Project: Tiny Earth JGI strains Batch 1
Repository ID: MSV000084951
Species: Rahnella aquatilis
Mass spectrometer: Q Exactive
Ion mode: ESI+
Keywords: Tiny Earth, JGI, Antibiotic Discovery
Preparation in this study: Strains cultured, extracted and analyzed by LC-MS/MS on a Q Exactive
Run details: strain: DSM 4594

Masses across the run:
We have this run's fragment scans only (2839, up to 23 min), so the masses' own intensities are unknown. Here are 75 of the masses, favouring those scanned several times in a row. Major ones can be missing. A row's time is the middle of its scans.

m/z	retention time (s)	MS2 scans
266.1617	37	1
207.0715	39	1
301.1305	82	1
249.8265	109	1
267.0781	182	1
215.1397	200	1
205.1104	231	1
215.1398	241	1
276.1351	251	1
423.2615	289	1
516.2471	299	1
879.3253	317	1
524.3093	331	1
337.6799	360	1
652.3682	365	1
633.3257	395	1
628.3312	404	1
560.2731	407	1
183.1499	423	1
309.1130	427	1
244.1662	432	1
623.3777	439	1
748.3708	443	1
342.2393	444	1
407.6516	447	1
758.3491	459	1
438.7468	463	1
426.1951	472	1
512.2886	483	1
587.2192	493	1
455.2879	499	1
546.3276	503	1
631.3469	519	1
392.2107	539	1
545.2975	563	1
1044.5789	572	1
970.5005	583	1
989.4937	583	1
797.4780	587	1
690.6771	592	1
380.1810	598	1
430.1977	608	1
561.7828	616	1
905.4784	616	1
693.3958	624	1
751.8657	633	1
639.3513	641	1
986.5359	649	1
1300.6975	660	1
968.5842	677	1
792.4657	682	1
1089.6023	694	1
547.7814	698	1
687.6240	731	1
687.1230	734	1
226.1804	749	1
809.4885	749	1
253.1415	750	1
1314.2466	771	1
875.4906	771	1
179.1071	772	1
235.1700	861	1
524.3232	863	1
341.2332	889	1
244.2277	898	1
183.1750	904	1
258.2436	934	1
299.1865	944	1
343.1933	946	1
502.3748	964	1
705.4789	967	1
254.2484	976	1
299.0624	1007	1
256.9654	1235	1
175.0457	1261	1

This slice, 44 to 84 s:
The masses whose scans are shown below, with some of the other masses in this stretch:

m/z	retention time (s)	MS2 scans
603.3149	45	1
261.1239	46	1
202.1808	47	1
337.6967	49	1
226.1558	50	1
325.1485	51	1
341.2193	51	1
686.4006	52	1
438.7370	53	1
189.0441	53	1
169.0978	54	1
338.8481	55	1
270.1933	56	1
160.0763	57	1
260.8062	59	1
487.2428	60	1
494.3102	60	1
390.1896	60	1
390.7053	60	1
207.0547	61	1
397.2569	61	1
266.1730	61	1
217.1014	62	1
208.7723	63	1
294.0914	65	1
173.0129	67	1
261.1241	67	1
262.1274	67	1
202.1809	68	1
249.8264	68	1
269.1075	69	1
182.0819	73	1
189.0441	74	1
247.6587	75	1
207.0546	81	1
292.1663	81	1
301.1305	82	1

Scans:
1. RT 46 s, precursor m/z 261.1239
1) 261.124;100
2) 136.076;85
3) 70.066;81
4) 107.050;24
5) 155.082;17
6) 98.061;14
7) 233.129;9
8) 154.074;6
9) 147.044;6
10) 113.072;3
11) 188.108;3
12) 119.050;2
cyclo(tyrosyl-prolyl), C14H16N2O3, [M+H]+, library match (level 2). SMILES O=C1C(Cc2ccc(O)cc2)N=C(O)C2CCCN12.
Peak assignments:
  m/z 261.124 precursor
  m/z 233.129 C13H17N2O2+
  m/z 188.108 C12H14NO+
  m/z 155.082 C7H11N2O2+
  m/z 147.044 C9H7O2+
  m/z 136.076 C8H10NO+ tyrosine immonium
  m/z 119.050 C8H7O+
  m/z 113.072 C5H9N2O+
  m/z 107.050 C7H7O+ hydroxybenzyl
  m/z 98.061 C5H8NO+
  m/z 70.066 C4H8N+ pyrrolinium (proline/pyrrolidine immonium)

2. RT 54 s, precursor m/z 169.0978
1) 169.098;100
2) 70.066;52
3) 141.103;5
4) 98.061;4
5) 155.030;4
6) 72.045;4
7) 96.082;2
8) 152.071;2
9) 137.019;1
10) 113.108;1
The ion is C8H13N2O2+. Possibly formed in the source. Confidence 1.00.
Peak assignments:
  m/z 169.098 precursor
  m/z 141.103 C7H13N2O+
  m/z 98.061 C5H8NO+
  m/z 72.045 C3H6NO+
  m/z 70.066 C4H8N+

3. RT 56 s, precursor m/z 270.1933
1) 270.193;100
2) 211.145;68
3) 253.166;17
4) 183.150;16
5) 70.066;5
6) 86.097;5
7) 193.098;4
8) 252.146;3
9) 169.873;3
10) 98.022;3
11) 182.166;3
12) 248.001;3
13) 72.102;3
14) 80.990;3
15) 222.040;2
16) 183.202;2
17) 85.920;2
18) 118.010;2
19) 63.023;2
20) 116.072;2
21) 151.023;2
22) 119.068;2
Ion C12H24N5O2+, likely [M+H]+ of C12H23N5O2; structure open. Confidence 0.96.
Chance of each structure for C12H23N5O2 [M+H]+:
  0.39 cyclo(L-Leu-Arg), CC(C)CC1NC(=O)C(CCCNC(=N)N)NC1=O
  0.04 CCC(C)C1NC(=O)C(CCCNC(=N)N)NC1=O (in silico)
  0.57 not listed
Peak assignments:
  m/z 270.193 precursor
  m/z 211.145 C11H19N2O2+
  m/z 183.150 C10H19N2O+
  m/z 182.166 C10H20N3+
  m/z 86.097 C5H12N+
  m/z 70.066 C4H8N+

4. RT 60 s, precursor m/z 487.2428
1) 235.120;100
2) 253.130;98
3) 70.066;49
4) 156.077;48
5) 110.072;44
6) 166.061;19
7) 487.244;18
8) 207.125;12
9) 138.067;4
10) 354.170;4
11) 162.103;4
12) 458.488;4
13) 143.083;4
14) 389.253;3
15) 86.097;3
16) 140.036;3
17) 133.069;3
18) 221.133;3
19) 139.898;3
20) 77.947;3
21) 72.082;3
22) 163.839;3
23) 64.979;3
Ion C22H31N8O5+, likely [M+H]+ of C22H30N8O5; structure open. Confidence 1.00. Likely class: Polypeptides.
Chance of each structure for C22H30N8O5 [M+H]+:
  0.19 O=C(O)C(Cc1cnc[nH]1)NC(=O)C1CCCN1C(=O)C(Cc1cnc[nH]1)NC(=O)C1CCCN1 (in silico)
  0.81 not listed
Peak assignments:
  m/z 487.244 precursor
  m/z 253.130 C11H17N4O3+
  m/z 235.120 C11H15N4O2+
  m/z 207.125 C10H15N4O+
  m/z 166.061 C7H8N3O2+
  m/z 162.103 C9H12N3+
  m/z 156.077 C6H10N3O2+
  m/z 138.067 C6H8N3O+
  m/z 110.072 C5H8N3+
  m/z 70.066 C4H8N+

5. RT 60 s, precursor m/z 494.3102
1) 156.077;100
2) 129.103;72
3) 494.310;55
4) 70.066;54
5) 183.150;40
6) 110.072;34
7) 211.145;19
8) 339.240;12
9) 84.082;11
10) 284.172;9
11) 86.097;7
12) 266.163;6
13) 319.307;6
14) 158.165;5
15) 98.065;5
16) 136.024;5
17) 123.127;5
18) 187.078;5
Ion C23H40N7O5+, likely [M+H]+ of C23H39N7O5; structure open. Confidence 0.97. Likely class: Polypeptides.
Peak assignments:
  m/z 494.310 precursor
  m/z 339.240 C17H31N4O3+
  m/z 266.163 C12H20N5O2+
  m/z 211.145 C11H19N2O2+
  m/z 183.150 C10H19N2O+
  m/z 158.165 C8H20N3+
  m/z 156.077 C6H10N3O2+
  m/z 136.024 C3H6NO5+
  m/z 129.103 C6H13N2O+
  m/z 110.072 C5H8N3+
  m/z 86.097 C5H12N+
  m/z 84.082 C5H10N+
  m/z 70.066 C4H8N+

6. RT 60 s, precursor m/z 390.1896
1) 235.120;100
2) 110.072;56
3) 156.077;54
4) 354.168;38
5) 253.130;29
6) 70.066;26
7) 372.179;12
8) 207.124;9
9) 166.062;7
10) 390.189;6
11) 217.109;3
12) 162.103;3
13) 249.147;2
Ion C17H24N7O4+, likely [M+H]+ of C17H23N7O4; structure open. Confidence 0.98.
Chance of each structure for C17H23N7O4 [M+H]+:
  0.13 NC(Cc1cnc[nH]1)C(=O)N1CCCC1C(=O)NC(Cc1cnc[nH]1)C(=O)O
  0.10 O=C(O)C(Cc1cnc[nH]1)NC(=O)C(Cc1cnc[nH]1)NC(=O)C1CCCN1
  0.77 not listed
Peak assignments:
  m/z 390.189 precursor
  m/z 372.179 C17H22N7O3+
  m/z 354.168 C17H20N7O2+
  m/z 253.130 C11H17N4O3+
  m/z 235.120 C11H15N4O2+
  m/z 207.124 C10H15N4O+
  m/z 166.062 C7H8N3O2+
  m/z 156.077 C6H10N3O2+
  m/z 110.072 C5H8N3+
  m/z 70.066 C4H8N+

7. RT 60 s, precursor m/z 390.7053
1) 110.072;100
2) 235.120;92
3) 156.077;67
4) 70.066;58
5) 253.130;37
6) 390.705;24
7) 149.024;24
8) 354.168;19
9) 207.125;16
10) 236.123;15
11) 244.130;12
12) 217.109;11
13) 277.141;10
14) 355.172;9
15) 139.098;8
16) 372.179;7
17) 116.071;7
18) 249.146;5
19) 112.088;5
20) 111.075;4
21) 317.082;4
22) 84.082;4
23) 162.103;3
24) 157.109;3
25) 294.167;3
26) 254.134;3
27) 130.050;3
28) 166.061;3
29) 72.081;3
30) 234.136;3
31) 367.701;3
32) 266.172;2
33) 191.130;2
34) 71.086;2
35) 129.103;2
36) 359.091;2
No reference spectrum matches. Formula: undetermined. By mass alone: 156.077 C6H10N3O2+, 139.098 C6H11N4+, 116.071 C5H10NO2+, 110.072 C5H8N3+. Commonly read as 110.072 (histidine immonium), though other structures fit.

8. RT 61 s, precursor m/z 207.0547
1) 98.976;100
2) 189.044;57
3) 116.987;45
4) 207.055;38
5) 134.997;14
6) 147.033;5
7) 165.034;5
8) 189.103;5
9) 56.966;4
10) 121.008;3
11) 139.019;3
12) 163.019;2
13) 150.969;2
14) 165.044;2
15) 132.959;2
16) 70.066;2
Reads as calcium adduct ion (CaC6H15O5+). Confidence 0.89.

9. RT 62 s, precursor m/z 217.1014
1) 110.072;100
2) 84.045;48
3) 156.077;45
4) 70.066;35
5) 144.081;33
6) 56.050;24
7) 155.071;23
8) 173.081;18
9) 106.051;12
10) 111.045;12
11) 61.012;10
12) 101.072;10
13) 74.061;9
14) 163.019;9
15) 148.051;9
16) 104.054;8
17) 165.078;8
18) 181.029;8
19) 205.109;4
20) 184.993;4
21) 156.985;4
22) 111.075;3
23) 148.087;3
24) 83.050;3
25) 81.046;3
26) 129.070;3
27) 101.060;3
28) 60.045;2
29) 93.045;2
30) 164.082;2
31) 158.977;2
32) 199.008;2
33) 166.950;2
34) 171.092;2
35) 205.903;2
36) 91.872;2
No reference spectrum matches. Formula: undetermined. By mass alone: 111.045 C6H7O2+, 101.072 C4H9N2O+, 84.045 C4H6NO+. Commonly read as 84.045 (glutamate or glutamine fragment), though other structures fit.

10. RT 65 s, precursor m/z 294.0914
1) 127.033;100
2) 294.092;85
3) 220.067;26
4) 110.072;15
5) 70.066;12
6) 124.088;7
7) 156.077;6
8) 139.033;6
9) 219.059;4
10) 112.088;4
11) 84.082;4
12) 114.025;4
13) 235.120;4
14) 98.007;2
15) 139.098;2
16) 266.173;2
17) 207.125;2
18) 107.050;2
Best ion formula, uncertain: C13H16N3O3S+. Confidence 0.59.
Peak assignments:
  m/z 294.092 precursor
  m/z 220.067 C11H12N2OS+•
  m/z 219.059 C11H11N2OS+
  m/z 156.077 C6H10N3O2+
  m/z 139.033 C6H7N2S+
  m/z 127.033 C5H7N2S+
  m/z 124.088 C6H10N3+
  m/z 112.088 C5H10N3+
  m/z 110.072 C5H8N3+
  m/z 84.082 C5H10N+
  m/z 70.066 C4H8N+

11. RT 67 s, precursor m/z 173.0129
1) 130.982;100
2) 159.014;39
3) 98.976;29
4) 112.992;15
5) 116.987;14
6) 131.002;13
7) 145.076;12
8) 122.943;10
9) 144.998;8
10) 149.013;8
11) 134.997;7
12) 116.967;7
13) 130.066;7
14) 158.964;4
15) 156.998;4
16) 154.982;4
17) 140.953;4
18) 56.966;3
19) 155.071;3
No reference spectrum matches. Formula: undetermined. Precursor loses C2H2O to 131.002, C2H4O2 to 112.992.

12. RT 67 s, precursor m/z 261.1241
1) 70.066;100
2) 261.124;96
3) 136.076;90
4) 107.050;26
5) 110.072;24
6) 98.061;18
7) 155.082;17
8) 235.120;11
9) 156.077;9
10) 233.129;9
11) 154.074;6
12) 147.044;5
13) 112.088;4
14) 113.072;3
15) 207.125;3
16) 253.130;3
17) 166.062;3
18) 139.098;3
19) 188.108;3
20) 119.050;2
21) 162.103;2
Putatively cyclo(tyrosyl-prolyl) (C14H16N2O3, [M+H]+): c1cc(O)ccc1CC1N=C(O)C2CCCN2C1=O.
Peak assignments:
  m/z 261.124 precursor
  m/z 233.129 C13H17N2O2+
  m/z 188.108 C12H14NO+
  m/z 155.082 C7H11N2O2+
  m/z 147.044 C9H7O2+
  m/z 136.076 C8H10NO+ tyrosine immonium
  m/z 119.050 C8H7O+
  m/z 113.072 C5H9N2O+
  m/z 107.050 C7H7O+ hydroxybenzyl
  m/z 98.061 C5H8NO+
  m/z 70.066 C4H8N+ pyrrolinium (proline/pyrrolidine immonium)

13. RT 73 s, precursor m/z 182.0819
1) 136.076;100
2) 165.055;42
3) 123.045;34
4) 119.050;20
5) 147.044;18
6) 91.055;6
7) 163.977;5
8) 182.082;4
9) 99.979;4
Tyrosine, C9H11NO3, [M+H]+, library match (level 2). SMILES c1(O)ccc(CC(N)C(=O)O)cc1.
Peak assignments:
  m/z 182.082 precursor
  m/z 165.055 C9H9O3+
  m/z 147.044 C9H7O2+
  m/z 136.076 C8H10NO+
  m/z 123.045 C7H7O2+
  m/z 119.050 C8H7O+
  m/z 91.055 C7H7+

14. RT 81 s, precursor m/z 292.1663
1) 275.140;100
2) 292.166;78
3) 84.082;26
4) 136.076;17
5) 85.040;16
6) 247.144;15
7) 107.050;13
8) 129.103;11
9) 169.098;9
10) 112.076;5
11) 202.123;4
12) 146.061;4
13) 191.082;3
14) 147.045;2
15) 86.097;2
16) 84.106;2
The ion is C15H22N3O3+. Confidence 0.99. Likely class: Carboxylic acids and derivatives.
Peak assignments:
  m/z 292.166 precursor
  m/z 275.140 C15H19N2O3+
  m/z 247.144 C14H19N2O2+
  m/z 169.098 C8H13N2O2+
  m/z 136.076 C8H10NO+
  m/z 129.103 C6H13N2O+
  m/z 112.076 C6H10NO+
  m/z 107.050 C7H7O+
  m/z 85.040 C3H5N2O+
  m/z 84.082 C5H10N+

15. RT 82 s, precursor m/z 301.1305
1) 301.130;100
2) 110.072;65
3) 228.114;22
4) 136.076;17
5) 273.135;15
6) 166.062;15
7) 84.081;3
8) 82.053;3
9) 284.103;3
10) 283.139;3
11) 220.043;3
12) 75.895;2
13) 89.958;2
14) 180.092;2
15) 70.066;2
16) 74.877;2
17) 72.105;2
The ion is C15H17N4O3+. Confidence 0.97.
Chance of each structure:
  0.24 YH dipeptide, NC(Cc1ccc(O)cc1)C(=O)NC(Cc1cnc[nH]1)C(=O)O as [M+H-H2O]+
  0.05 histidyltyrosine, NC(Cc1cnc[nH]1)C(=O)NC(Cc1ccc(O)cc1)C(=O)O as [M+H-H2O]+
  0.03 O=C1NC(Cc2cnc[nH]2)C(=O)NC1Cc1ccc(O)cc1 as [M+H]+ (in silico)
  0.68 not listed
Peak assignments:
  m/z 301.130 precursor
  m/z 273.135 C14H17N4O2+
  m/z 228.114 C13H14N3O+
  m/z 166.062 C7H8N3O2+
  m/z 136.076 C8H10NO+
  m/z 110.072 C5H8N3+
  m/z 84.081 C5H10N+

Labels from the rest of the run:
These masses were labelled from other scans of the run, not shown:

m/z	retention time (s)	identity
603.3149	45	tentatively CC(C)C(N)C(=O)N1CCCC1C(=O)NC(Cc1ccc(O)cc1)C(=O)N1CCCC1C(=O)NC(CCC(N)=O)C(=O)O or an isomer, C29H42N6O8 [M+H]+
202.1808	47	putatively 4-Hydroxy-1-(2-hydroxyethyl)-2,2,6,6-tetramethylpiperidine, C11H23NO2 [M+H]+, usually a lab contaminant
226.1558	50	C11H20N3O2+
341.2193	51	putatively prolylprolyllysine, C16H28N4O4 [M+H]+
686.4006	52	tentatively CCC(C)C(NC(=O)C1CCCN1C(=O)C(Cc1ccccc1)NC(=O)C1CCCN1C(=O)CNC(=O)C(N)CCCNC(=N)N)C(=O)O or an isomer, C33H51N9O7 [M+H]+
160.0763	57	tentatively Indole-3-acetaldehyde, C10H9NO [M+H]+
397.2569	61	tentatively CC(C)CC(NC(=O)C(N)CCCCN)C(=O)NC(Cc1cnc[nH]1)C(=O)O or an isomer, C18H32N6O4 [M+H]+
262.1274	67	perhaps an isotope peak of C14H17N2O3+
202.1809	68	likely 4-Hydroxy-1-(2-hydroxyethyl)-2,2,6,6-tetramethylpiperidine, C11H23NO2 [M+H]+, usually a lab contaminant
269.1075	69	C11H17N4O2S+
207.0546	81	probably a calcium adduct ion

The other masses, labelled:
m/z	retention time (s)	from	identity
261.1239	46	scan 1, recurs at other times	putatively cyclo(tyrosyl-prolyl), C14H16N2O3 [M+H]+ (perhaps background, or a peak's tail)
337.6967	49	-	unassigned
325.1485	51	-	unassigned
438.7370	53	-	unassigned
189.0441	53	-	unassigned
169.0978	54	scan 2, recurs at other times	C8H13N2O2+ (perhaps background, or a peak's tail)
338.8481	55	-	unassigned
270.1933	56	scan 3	probably C12H23N5O2 [M+H]+
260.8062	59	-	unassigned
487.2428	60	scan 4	probably C22H30N8O5 [M+H]+
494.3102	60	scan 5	probably C23H39N7O5 [M+H]+
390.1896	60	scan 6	probably C17H23N7O4 [M+H]+
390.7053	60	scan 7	unassigned
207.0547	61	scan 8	probably a calcium adduct ion
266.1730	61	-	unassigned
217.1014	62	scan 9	unassigned
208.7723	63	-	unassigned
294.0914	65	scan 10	tentatively C13H16N3O3S+
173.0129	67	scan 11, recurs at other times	unassigned (perhaps background, or a peak's tail)
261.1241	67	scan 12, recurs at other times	putatively cyclo(tyrosyl-prolyl), C14H16N2O3 [M+H]+ (perhaps background, or a peak's tail)
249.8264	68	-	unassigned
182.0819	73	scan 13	putatively Tyrosine, C9H11NO3 [M+H]+
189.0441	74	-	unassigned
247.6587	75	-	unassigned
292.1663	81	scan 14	C15H22N3O3+
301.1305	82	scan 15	C15H17N4O3+